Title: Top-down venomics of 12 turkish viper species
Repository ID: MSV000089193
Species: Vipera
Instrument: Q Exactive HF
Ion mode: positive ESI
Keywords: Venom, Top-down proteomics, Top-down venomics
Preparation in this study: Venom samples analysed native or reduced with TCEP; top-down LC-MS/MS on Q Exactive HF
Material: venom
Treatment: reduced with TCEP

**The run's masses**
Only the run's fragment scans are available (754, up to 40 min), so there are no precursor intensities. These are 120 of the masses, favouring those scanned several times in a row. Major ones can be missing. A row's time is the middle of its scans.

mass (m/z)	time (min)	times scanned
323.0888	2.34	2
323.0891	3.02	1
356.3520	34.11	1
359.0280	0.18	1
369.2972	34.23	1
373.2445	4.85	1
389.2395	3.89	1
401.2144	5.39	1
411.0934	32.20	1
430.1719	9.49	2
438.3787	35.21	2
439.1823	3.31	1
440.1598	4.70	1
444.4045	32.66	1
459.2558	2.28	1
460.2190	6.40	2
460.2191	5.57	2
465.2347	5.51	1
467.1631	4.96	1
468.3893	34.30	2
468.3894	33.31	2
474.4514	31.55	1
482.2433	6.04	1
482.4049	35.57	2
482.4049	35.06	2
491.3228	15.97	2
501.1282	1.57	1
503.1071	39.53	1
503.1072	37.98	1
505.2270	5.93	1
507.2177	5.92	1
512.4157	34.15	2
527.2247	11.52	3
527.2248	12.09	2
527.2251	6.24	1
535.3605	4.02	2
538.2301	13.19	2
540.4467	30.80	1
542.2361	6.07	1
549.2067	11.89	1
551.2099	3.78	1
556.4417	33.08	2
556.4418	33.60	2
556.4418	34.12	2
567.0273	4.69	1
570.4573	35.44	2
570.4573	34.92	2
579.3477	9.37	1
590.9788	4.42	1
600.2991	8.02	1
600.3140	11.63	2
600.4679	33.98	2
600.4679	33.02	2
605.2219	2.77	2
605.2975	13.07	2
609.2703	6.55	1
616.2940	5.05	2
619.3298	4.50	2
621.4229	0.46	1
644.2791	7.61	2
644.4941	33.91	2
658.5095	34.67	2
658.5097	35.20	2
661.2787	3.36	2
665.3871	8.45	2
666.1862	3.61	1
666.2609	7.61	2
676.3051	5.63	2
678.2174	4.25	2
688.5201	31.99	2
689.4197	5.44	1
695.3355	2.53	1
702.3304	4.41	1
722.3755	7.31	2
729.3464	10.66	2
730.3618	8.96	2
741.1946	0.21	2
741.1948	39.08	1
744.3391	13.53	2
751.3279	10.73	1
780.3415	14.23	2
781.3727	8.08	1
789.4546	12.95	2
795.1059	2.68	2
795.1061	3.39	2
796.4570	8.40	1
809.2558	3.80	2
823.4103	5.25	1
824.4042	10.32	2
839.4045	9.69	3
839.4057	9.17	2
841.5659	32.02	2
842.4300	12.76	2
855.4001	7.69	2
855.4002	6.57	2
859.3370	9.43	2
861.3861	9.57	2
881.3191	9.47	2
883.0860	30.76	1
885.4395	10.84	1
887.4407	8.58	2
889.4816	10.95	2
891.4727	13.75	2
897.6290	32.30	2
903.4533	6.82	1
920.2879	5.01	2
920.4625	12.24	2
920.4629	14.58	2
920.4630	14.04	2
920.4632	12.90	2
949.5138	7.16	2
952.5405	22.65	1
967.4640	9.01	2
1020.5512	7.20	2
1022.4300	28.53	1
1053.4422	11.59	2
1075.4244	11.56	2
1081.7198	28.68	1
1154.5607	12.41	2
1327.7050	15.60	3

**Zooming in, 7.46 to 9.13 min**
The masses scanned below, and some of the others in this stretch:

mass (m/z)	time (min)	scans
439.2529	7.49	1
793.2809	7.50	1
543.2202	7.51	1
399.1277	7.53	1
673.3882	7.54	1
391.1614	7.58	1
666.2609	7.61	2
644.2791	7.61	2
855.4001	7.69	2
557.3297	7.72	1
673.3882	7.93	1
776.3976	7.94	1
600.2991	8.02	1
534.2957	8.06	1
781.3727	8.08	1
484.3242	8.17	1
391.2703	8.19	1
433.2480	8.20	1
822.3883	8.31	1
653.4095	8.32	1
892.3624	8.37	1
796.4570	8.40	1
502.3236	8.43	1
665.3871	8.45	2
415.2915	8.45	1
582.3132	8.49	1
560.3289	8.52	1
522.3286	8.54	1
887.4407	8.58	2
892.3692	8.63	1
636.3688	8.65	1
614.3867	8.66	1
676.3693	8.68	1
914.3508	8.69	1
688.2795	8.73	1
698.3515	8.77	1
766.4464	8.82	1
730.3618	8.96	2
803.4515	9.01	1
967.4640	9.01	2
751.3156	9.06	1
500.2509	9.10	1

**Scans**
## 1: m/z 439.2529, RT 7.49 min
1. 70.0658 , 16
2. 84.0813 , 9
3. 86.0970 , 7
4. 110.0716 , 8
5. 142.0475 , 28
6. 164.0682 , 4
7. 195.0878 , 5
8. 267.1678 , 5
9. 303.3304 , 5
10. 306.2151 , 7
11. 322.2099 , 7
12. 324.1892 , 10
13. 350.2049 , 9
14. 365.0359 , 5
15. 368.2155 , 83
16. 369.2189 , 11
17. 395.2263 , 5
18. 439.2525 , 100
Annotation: Best ion formula, uncertain: C19H36N4NaO6+. Another ion of the same compound would help confirm this. Estimated probability 0.74.
Peaks:
- m/z 439.2525 C19H36N4NaO6+ precursor
- m/z 395.2263 C17H32N4NaO5+ loss of C2H4O
- m/z 368.2155 C16H31N3NaO5+ loss of C3H5NO
- m/z 350.2049 C16H29N3NaO4+ loss of C3H7NO2
- m/z 324.1892 C14H27N3NaO4+
- m/z 322.2099 C15H29N3NaO3+
- m/z 306.2151 C15H29N3NaO2+
- m/z 267.1678 C12H24N2NaO3+
- m/z 195.0878 C8H11N4O2+
- m/z 164.0682 C7H11NNaO2+
- m/z 142.0475 C4H9NNaO3+
- m/z 110.0716 C5H8N3+
- m/z 86.0970 C5H12N+
- m/z 84.0813 C5H10N+
- m/z 70.0658 C4H8N+

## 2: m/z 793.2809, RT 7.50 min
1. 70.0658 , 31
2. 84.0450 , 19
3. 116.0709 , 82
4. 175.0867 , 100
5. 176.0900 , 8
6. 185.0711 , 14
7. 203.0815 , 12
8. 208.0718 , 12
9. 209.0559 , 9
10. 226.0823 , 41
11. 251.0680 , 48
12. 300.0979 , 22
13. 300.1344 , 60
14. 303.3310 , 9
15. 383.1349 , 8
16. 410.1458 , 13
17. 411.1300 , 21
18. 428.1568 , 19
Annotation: Fragments with one fitting formula: 116.0709 C5H10NO2+.

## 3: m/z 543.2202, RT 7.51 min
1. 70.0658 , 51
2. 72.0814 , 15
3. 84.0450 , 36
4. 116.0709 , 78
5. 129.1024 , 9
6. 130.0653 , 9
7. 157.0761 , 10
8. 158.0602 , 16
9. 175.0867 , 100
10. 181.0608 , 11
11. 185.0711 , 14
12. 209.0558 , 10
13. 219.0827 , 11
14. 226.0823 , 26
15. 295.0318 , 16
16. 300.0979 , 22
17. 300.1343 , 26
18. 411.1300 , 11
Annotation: Fragments with one fitting formula: 157.0761 C10H9N2+, 130.0653 C9H8N+, 116.0709 C5H10NO2+.

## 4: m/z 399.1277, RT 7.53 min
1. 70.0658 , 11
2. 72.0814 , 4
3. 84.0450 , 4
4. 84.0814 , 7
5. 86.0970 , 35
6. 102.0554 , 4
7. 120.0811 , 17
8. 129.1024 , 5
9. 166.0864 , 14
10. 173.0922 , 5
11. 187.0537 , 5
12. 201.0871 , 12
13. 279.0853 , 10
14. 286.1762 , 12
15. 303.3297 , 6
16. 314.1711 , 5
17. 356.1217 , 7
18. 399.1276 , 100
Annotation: [M+Na]+ of C17H20N4O6; probably Riboflavin, Cc1cc2nc3c(=O)[nH]c(=O)nc-3n(CC(O)C(O)C(O)CO)c2cc1C or a near isomer. This scan alone may not settle the call. Estimated probability 0.71.
Chance of each structure for C17H20N4O6 [M+Na]+:
- 43% Riboflavin, Cc1cc2nc3c(=O)[nH]c(=O)nc-3n(CC(O)C(O)C(O)CO)c2cc1C
- 9% Cc1cc2nc(-c3nnco3)c(=O)n(CC(O)C(O)C(O)CO)c2cc1C
- 7% Cc1cc(CC(O)C(O)C(O)CO)c2nc3[nH]c(=O)[nH]c(=O)c3nc2c1C
- 4% Cc1cc2nc3[nH]c(=O)n(CC(O)C(O)C(O)CO)c(=O)c3nc2cc1C
- 3% Cc1cc2nc3c(=O)[nH]c(=O)[nH]c3nc2cc1CCC(O)C(O)C(O)CO
- 34% other
Peaks:
- m/z 399.1276 C17H20N4NaO6+ precursor
- m/z 356.1217 C16H19N3NaO5+ loss of HNCO
- m/z 279.0853 C13H12N4NaO2+
- m/z 201.0871 C8H13N2O4+
- m/z 173.0922 C7H13N2O3+
- m/z 166.0864 C9H12NO2+
- m/z 120.0811 C8H10N+
- m/z 102.0554 C4H8NO2+
- m/z 86.0970 C5H12N+
- m/z 84.0814 C5H10N+
- m/z 84.0450 C4H6NO+
- m/z 72.0814 C4H10N+
- m/z 70.0658 C4H8N+

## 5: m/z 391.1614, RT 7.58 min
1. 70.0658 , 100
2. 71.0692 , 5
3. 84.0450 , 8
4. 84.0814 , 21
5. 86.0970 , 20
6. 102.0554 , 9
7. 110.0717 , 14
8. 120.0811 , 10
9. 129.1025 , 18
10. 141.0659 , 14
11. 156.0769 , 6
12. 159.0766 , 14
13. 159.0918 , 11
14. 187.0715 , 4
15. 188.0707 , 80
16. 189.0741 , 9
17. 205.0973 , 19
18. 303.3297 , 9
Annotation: Fragments with one fitting formula: 159.0918 C10H11N2+, 159.0766 C6H11N2O3+, 156.0769 C6H10N3O2+, 141.0659 C6H9N2O2+, 120.0811 C8H10N+, 110.0717 C5H8N3+, 102.0554 C4H8NO2+.

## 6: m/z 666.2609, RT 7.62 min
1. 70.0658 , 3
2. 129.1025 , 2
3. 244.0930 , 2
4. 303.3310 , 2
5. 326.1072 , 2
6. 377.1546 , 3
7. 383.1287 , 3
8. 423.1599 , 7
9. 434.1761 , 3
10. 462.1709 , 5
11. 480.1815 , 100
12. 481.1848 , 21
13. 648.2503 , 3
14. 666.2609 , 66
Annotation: No confident match or formula.

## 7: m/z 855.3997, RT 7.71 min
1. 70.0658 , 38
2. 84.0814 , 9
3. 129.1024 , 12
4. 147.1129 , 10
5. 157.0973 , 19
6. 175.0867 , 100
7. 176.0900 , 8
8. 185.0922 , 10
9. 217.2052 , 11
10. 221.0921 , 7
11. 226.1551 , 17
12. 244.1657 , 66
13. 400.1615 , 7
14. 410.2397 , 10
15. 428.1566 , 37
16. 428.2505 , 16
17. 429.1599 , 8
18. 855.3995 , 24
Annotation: Best ion formula, uncertain: C39H55N10O12+. Estimated probability 0.83.
Peaks:
- m/z 855.3995 C39H55N10O12+ precursor
- m/z 244.1657 C11H22N3O3+
- m/z 226.1551 C11H20N3O2+
- m/z 221.0921 C11H13N2O3+
- m/z 185.0922 C8H13N2O3+
- m/z 175.0867 C10H11N2O+
- m/z 157.0973 C7H13N2O2+
- m/z 147.1129 C6H15N2O2+
- m/z 84.0814 C5H10N+
- m/z 70.0658 C4H8N+

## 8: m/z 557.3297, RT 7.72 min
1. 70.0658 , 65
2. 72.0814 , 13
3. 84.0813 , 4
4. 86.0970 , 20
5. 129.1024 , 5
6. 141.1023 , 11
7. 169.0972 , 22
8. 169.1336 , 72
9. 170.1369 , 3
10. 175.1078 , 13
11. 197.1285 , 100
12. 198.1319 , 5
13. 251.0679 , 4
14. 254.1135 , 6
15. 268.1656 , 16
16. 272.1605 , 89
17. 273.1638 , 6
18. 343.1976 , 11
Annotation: Fragments with one fitting formula: 169.1336 C9H17N2O+, 169.0972 C8H13N2O2+, 141.1023 C7H13N2O+.

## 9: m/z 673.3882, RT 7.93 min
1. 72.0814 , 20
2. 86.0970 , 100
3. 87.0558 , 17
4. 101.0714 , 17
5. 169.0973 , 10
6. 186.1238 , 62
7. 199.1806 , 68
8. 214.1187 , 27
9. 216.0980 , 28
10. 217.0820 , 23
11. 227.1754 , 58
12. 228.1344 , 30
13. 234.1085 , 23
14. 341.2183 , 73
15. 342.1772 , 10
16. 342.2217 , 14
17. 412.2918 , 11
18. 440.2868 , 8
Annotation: Fragments with one fitting formula: 169.0973 C8H13N2O2+, 101.0714 C4H9N2O+, 87.0558 C3H7N2O+.

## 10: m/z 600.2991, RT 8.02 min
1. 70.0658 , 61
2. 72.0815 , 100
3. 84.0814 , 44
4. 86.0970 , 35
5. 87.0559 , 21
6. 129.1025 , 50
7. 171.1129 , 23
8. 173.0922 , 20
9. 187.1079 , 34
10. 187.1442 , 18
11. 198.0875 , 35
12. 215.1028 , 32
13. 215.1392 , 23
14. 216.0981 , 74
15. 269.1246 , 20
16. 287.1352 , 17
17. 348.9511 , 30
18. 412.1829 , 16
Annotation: Fragments with one fitting formula: 173.0922 C7H13N2O3+, 171.1129 C8H15N2O2+.

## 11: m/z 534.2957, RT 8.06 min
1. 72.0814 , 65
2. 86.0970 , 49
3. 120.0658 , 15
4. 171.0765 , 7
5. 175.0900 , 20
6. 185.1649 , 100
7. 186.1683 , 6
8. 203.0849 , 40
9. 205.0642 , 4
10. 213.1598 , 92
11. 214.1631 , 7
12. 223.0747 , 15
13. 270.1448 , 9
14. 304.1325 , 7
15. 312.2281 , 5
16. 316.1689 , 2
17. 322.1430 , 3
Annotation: Fragments with one fitting formula: 171.0765 C7H11N2O3+, 120.0658 C4H10NO3+, 86.0970 C5H12N+. Commonly read as 86.0970 (leucine or isoleucine immonium), though other structures fit.

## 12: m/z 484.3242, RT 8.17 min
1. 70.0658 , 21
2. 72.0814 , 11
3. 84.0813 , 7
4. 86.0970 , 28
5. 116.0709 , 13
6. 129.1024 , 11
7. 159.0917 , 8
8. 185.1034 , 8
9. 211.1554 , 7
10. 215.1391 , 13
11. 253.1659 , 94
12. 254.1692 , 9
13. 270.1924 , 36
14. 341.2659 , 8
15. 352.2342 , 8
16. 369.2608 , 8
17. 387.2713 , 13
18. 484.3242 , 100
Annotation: C22H42N7O5+; most likely C22H41N7O5 as [M+H]+. No structure assigned. Estimated probability 0.99. Likely class: Polypeptides.
Peaks:
- m/z 484.3242 C22H42N7O5+ precursor
- m/z 387.2713 C17H35N6O4+ loss of C5H7NO
- m/z 369.2608 C17H33N6O3+
- m/z 352.2342 C17H30N5O3+
- m/z 341.2659 C16H33N6O2+
- m/z 270.1924 C12H24N5O2+
- m/z 253.1659 C12H21N4O2+
- m/z 215.1391 C10H19N2O3+
- m/z 211.1554 C10H19N4O+
- m/z 185.1034 C7H13N4O2+
- m/z 159.0917 C10H11N2+
- m/z 116.0709 C5H10NO2+
- m/z 86.0970 C5H12N+
- m/z 84.0813 C5H10N+
- m/z 72.0814 C4H10N+
- m/z 70.0658 C4H8N+

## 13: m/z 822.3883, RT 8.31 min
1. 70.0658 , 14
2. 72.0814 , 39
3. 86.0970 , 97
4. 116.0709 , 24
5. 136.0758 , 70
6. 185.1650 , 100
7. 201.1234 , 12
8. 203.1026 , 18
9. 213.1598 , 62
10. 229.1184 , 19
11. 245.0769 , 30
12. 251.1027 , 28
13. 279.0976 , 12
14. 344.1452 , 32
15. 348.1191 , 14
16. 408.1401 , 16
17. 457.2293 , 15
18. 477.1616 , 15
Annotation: Fragments with one fitting formula: 136.0758 C8H10NO+, 116.0709 C5H10NO2+. Commonly read as 136.0758 (tyrosine immonium), though other structures fit.

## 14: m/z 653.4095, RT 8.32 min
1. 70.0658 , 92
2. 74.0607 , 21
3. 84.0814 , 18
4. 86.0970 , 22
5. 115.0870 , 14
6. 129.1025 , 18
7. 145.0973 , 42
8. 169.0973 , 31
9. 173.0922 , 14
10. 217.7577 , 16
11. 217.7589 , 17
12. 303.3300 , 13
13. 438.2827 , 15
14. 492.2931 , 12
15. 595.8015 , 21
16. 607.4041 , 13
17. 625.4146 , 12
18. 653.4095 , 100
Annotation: Losses from the precursor: CO to 625.4146, CH2O2 to 607.4041. Fragments with one fitting formula: 173.0922 C7H13N2O3+, 169.0973 C8H13N2O2+, 145.0973 C6H13N2O2+, 115.0870 C5H11N2O+.

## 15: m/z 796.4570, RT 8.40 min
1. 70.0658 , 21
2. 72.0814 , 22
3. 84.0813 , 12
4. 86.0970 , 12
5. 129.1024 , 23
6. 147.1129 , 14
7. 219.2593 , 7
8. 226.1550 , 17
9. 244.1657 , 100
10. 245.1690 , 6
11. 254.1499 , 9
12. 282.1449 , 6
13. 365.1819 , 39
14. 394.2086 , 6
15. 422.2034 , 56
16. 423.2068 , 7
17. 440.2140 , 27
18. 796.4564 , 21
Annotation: Fragments with one fitting formula: 147.1129 C6H15N2O2+.

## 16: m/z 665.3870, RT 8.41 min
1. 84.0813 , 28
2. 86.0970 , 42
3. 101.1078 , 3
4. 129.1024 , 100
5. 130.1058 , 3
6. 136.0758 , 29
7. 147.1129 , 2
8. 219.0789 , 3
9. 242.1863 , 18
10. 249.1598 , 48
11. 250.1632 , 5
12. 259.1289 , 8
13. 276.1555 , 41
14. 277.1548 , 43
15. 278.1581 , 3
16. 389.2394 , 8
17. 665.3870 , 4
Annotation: C32H53N6O9+; most likely C32H52N6O9 as [M+H]+. No structure assigned. Estimated probability 1.00.
Peaks:
- m/z 665.3870 C32H53N6O9+ precursor
- m/z 389.2394 C17H33N4O6+
- m/z 277.1548 C15H21N2O3+
- m/z 276.1555 C11H22N3O5+
- m/z 259.1289 C11H19N2O5+
- m/z 249.1598 C14H21N2O2+
- m/z 242.1863 C12H24N3O2+
- m/z 136.0758 C8H10NO+
- m/z 86.0970 C5H12N+
- m/z 84.0813 C5H10N+

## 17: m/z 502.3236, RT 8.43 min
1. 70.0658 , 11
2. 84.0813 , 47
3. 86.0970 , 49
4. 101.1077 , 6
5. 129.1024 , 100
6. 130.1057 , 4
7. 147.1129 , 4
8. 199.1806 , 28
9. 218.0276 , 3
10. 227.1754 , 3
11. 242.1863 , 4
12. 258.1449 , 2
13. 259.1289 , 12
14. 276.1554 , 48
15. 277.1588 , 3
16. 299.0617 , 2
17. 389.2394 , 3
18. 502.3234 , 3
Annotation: Level 3: related to the [M+H]+ ion of isoleucylisoleucyllysine, CCC(C)C(N)C(=O)NC(C(=O)NC(CCCCN)C(=O)O)C(C)CC, with +C5H7NO3 (+129.0426 Da). Ion C23H44N5O7+, neutral C23H43N5O7. The link is tentative.
Peaks:
- m/z 502.3234 C23H44N5O7+ precursor
- m/z 389.2394 C17H33N4O6+
- m/z 276.1554 C11H22N3O5+
- m/z 259.1289 C11H19N2O5+
- m/z 258.1449 C11H20N3O4+
- m/z 242.1863 C12H24N3O2+
- m/z 227.1754 C12H23N2O2+
- m/z 199.1806 C11H23N2O+
- m/z 147.1129 C6H15N2O2+
- m/z 101.1077 C5H13N2+
- m/z 86.0970 C5H12N+
- m/z 84.0813 C5H10N+
- m/z 70.0658 C4H8N+

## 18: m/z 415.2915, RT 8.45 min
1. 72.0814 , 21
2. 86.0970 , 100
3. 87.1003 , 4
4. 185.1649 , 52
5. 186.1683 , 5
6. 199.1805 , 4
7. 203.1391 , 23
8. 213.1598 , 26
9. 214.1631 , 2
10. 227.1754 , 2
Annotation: C20H39N4O5+; most likely C20H38N4O5 as [M+H]+. No structure assigned. Estimated probability 0.99. Likely class: Polypeptides.
Peaks:
- m/z 213.1598 C11H21N2O2+
- m/z 203.1391 C9H19N2O3+
- m/z 199.1805 C11H23N2O+
- m/z 185.1649 C10H21N2O+
- m/z 86.0970 C5H12N+
- m/z 72.0814 C4H10N+

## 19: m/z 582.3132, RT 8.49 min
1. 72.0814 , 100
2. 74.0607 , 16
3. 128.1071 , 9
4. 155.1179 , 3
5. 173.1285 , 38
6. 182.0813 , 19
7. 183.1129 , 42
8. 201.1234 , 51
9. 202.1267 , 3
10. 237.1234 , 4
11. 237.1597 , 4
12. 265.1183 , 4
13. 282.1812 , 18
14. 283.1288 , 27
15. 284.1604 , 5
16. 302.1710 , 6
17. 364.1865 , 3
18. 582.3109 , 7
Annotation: Best ion formula, uncertain: C27H44N5O9+. Estimated probability 0.84.
Peaks:
- m/z 582.3109 C27H44N5O9+ precursor
- m/z 302.1710 C13H24N3O5+
- m/z 284.1604 C13H22N3O4+
- m/z 283.1288 C13H19N2O5+
- m/z 282.1812 C14H24N3O3+
- m/z 265.1183 C13H17N2O4+
- m/z 201.1234 C9H17N2O3+
- m/z 183.1129 C9H15N2O2+
- m/z 182.0813 C9H12NO3+
- m/z 173.1285 C8H17N2O2+
- m/z 128.1071 C7H14NO+
- m/z 74.0607 C3H8NO+
- m/z 72.0814 C4H10N+

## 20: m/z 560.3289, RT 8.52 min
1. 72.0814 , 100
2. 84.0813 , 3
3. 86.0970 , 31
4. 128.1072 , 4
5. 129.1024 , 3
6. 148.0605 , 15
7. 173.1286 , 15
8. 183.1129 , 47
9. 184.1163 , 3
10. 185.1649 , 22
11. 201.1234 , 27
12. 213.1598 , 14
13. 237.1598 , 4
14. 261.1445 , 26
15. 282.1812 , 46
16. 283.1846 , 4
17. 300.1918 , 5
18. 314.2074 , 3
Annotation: Best ion formula, uncertain: C25H46N5O9+. Estimated probability 0.58. Likely class: Carboxylic acids and derivatives.
Chance of each structure for C25H45N5O9 [M+H]+:
- 10% CCC(C)C(NC(=O)C(NC(=O)C(NC(=O)C(N)CCC(=O)O)C(C)O)C(C)C)C(=O)NC(C(=O)O)C(C)C
- 3% CCC(C)C(NC(=O)C(NC(=O)C(CC(C)C)NC(=O)C(N)CO)C(C)C)C(=O)NC(CCC(=O)O)C(=O)O (in silico)
- 87% other
Peaks:
- m/z 300.1918 C14H26N3O4+
- m/z 282.1812 C14H24N3O3+
- m/z 261.1445 C11H21N2O5+
- m/z 237.1598 C13H21N2O2+
- m/z 213.1598 C11H21N2O2+
- m/z 201.1234 C9H17N2O3+
- m/z 185.1649 C10H21N2O+
- m/z 183.1129 C9H15N2O2+
- m/z 173.1286 C8H17N2O2+
- m/z 148.0605 C5H10NO4+
- m/z 86.0970 C5H12N+
- m/z 72.0814 C4H10N+

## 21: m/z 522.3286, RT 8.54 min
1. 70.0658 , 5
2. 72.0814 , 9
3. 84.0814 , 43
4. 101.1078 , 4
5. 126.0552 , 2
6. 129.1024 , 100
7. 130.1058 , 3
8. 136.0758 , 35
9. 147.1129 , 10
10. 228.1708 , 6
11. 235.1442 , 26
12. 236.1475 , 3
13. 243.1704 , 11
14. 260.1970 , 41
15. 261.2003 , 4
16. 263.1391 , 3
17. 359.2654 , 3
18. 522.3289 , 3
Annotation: Fragments with one fitting formula: 147.1129 C6H15N2O2+, 136.0758 C8H10NO+. Commonly read as 136.0758 (tyrosine immonium), though other structures fit.

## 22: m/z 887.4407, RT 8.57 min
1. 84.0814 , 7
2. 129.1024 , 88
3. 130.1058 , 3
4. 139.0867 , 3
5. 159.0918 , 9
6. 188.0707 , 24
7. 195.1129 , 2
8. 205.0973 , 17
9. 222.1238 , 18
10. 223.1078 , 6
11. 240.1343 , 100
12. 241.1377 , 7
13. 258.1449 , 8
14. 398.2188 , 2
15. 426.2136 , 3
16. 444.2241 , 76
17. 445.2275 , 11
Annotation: Composition C44H59N10O10+; not identified further. Estimated probability 0.98. Likely class: Carboxylic acids and derivatives.
Peaks:
- m/z 258.1449 C11H20N3O4+
- m/z 240.1343 C11H18N3O3+
- m/z 223.1078 C11H15N2O3+
- m/z 222.1238 C11H16N3O2+
- m/z 205.0973 C11H13N2O2+
- m/z 188.0707 C11H10NO2+
- m/z 159.0918 C10H11N2+
- m/z 84.0814 C5H10N+

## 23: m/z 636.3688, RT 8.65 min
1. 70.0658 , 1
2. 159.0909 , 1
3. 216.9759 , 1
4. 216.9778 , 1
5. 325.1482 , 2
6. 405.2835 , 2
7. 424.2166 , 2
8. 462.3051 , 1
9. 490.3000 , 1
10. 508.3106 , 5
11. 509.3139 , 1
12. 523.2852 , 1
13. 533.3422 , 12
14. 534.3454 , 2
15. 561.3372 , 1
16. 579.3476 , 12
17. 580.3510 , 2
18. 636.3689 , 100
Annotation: C28H51N7NaO8+; most likely C28H51N7O8 as [M+Na]+. No structure assigned. Estimated probability 0.92. Likely class: Polypeptides. Another ion of the same compound would help confirm this.
Peaks:
- m/z 636.3689 C28H51N7NaO8+ precursor
- m/z 579.3476 C26H48N6NaO7+ loss of C2H3NO
- m/z 561.3372 C26H46N6NaO6+ loss of C2H5NO2
- m/z 533.3422 C25H46N6NaO5+
- m/z 523.2852 C22H40N6NaO7+
- m/z 405.2835 C20H38N4NaO3+
- m/z 325.1482 C12H22N4NaO5+
- m/z 159.0909 C10H11N2+
- m/z 70.0658 C4H8N+

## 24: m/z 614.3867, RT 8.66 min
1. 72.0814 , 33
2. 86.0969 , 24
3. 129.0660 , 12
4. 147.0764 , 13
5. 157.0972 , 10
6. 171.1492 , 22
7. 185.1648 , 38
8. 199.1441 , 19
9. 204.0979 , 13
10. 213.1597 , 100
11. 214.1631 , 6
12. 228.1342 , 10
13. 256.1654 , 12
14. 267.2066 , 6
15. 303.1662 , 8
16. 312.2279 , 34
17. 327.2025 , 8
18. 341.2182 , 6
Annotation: Comes out with scan 23, and together they fit one molecule, C28H51N7O8, as [M+Na]+ there and [M+H]+ here. So this ion is probably C28H52N7O8+.
Peaks:
- m/z 312.2279 C16H30N3O3+
- m/z 303.1662 C12H23N4O5+
- m/z 267.2066 C15H27N2O2+
- m/z 256.1654 C12H22N3O3+
- m/z 228.1342 C10H18N3O3+
- m/z 213.1597 C11H21N2O2+
- m/z 204.0979 C7H14N3O4+
- m/z 199.1441 C10H19N2O2+
- m/z 185.1648 C10H21N2O+
- m/z 171.1492 C9H19N2O+
- m/z 157.0972 C7H13N2O2+
- m/z 147.0764 C5H11N2O3+
- m/z 129.0660 C5H9N2O2+
- m/z 86.0969 C5H12N+
- m/z 72.0814 C4H10N+

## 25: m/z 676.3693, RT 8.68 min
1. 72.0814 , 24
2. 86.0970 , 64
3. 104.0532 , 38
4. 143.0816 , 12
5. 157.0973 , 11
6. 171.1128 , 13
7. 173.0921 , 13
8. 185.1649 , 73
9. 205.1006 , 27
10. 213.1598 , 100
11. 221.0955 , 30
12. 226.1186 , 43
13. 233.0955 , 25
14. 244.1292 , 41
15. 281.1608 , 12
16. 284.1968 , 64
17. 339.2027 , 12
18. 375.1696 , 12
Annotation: Fragments with one fitting formula: 173.0921 C7H13N2O3+, 171.1128 C8H15N2O2+, 157.0973 C7H13N2O2+, 143.0816 C6H11N2O2+, 86.0970 C5H12N+. Commonly read as 86.0970 (leucine or isoleucine immonium), though other structures fit.

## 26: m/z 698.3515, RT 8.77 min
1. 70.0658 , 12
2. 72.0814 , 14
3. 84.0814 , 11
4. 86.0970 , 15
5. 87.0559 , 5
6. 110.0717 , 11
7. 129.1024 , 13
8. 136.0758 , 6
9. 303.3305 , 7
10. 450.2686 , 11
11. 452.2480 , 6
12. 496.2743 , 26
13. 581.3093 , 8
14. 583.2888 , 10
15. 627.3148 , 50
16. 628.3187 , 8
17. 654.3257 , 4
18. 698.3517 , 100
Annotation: Fragments with one fitting formula: 136.0758 C8H10NO+, 110.0717 C5H8N3+. Commonly read as 110.0717 (histidine immonium), though other structures fit.

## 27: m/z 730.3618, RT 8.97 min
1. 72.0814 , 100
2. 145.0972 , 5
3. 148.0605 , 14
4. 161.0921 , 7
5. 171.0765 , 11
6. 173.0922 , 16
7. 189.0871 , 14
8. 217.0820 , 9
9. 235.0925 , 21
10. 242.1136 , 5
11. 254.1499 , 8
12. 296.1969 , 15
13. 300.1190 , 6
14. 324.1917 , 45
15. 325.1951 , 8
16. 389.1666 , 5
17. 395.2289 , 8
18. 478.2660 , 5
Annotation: C31H52N7O13+; most likely C31H51N7O13 as [M+H]+. No structure assigned. Estimated probability 0.94. Likely class: Polypeptides.
Peaks:
- m/z 324.1917 C16H26N3O4+
- m/z 300.1190 C12H18N3O6+
- m/z 296.1969 C15H26N3O3+
- m/z 254.1499 C12H20N3O3+
- m/z 242.1136 C10H16N3O4+
- m/z 235.0925 C8H15N2O6+
- m/z 217.0820 C8H13N2O5+
- m/z 189.0871 C7H13N2O4+
- m/z 173.0922 C7H13N2O3+
- m/z 171.0765 C7H11N2O3+
- m/z 161.0921 C6H13N2O3+
- m/z 148.0605 C5H10NO4+
- m/z 145.0972 C6H13N2O2+
- m/z 72.0814 C4H10N+

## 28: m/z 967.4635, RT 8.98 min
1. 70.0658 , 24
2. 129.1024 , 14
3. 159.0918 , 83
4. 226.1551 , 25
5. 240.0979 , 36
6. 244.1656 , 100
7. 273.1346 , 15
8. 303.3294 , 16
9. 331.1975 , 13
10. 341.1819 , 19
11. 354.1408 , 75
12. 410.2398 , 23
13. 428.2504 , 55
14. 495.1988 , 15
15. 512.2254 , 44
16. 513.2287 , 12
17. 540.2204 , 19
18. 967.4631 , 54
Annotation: Fragments with one fitting formula: 159.0918 C10H11N2+. Commonly read as 159.0918 (tryptophan immonium), though other structures fit.

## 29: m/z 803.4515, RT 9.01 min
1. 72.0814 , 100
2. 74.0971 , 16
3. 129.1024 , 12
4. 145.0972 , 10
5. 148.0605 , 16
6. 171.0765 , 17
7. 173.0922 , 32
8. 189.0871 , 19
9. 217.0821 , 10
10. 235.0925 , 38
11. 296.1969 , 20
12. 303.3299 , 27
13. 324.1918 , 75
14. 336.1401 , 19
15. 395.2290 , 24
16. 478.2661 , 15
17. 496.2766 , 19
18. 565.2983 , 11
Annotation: Fragments with one fitting formula: 173.0922 C7H13N2O3+, 171.0765 C7H11N2O3+, 148.0605 C5H10NO4+, 145.0972 C6H13N2O2+.

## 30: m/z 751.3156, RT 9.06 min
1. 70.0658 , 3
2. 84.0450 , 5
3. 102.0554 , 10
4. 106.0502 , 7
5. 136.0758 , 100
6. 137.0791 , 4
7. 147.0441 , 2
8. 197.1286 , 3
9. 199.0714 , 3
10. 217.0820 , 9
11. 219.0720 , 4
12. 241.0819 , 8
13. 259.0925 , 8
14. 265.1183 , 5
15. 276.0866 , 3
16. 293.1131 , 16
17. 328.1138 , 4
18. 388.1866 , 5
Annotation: Fragments with one fitting formula: 136.0758 C8H10NO+, 106.0502 C3H8NO3+, 102.0554 C4H8NO2+. Commonly read as 136.0758 (tyrosine immonium), though other structures fit.

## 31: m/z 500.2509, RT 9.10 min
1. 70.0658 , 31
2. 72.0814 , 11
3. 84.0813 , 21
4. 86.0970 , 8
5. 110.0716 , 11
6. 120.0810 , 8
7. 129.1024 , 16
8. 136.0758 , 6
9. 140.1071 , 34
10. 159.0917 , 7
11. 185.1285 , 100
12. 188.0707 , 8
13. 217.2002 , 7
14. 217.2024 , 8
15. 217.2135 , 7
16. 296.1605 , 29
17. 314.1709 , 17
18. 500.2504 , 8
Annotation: Fragments with one fitting formula: 159.0917 C10H11N2+, 140.1071 C8H14NO+, 136.0758 C8H10NO+, 120.0810 C8H10N+, 110.0716 C5H8N3+, 86.0970 C5H12N+.

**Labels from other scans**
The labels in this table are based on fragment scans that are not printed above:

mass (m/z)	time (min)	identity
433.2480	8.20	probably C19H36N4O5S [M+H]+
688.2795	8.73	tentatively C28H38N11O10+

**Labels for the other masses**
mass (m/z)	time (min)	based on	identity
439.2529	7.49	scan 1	tentatively C19H36N4NaO6+
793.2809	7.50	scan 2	unlabelled
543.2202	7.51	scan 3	unlabelled
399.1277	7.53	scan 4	likely Riboflavin or an isomer, C17H20N4O6 [M+Na]+
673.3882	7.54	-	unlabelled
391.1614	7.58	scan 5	unlabelled
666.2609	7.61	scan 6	unlabelled
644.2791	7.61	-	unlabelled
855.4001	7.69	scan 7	tentatively C39H55N10O12+
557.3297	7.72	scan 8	unlabelled
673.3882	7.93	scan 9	unlabelled
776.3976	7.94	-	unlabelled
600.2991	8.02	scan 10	unlabelled
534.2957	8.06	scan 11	unlabelled
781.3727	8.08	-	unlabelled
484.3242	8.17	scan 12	probably C22H41N7O5 [M+H]+
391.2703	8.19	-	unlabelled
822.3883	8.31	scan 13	unlabelled
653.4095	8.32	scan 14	unlabelled
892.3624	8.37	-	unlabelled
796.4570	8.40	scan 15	unlabelled
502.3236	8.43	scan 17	probably C23H43N5O7 [M+H]+
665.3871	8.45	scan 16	probably C32H52N6O9 [M+H]+
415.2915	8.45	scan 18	probably C20H38N4O5 [M+H]+
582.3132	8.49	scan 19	tentatively C27H44N5O9+
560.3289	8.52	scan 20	tentatively C25H46N5O9+
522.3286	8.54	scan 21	unlabelled
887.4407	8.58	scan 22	C44H59N10O10+
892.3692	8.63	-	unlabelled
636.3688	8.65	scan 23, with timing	probably [M+Na]+ of the molecule that gives 614.3867 (C28H51N7O8)
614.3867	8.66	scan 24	probably C28H51N7O8 [M+H]+
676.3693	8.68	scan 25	unlabelled
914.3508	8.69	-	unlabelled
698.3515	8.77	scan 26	unlabelled
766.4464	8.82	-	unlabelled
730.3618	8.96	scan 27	probably C31H51N7O13 [M+H]+
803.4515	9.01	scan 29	unlabelled
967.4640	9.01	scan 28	unlabelled
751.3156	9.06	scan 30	unlabelled
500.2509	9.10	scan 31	unlabelled

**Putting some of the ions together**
- At 8.66 min, 2 masses probably come from one molecule, C28H51N7O8: 614.3867 [M+H]+ and 636.3688 [M+Na]+.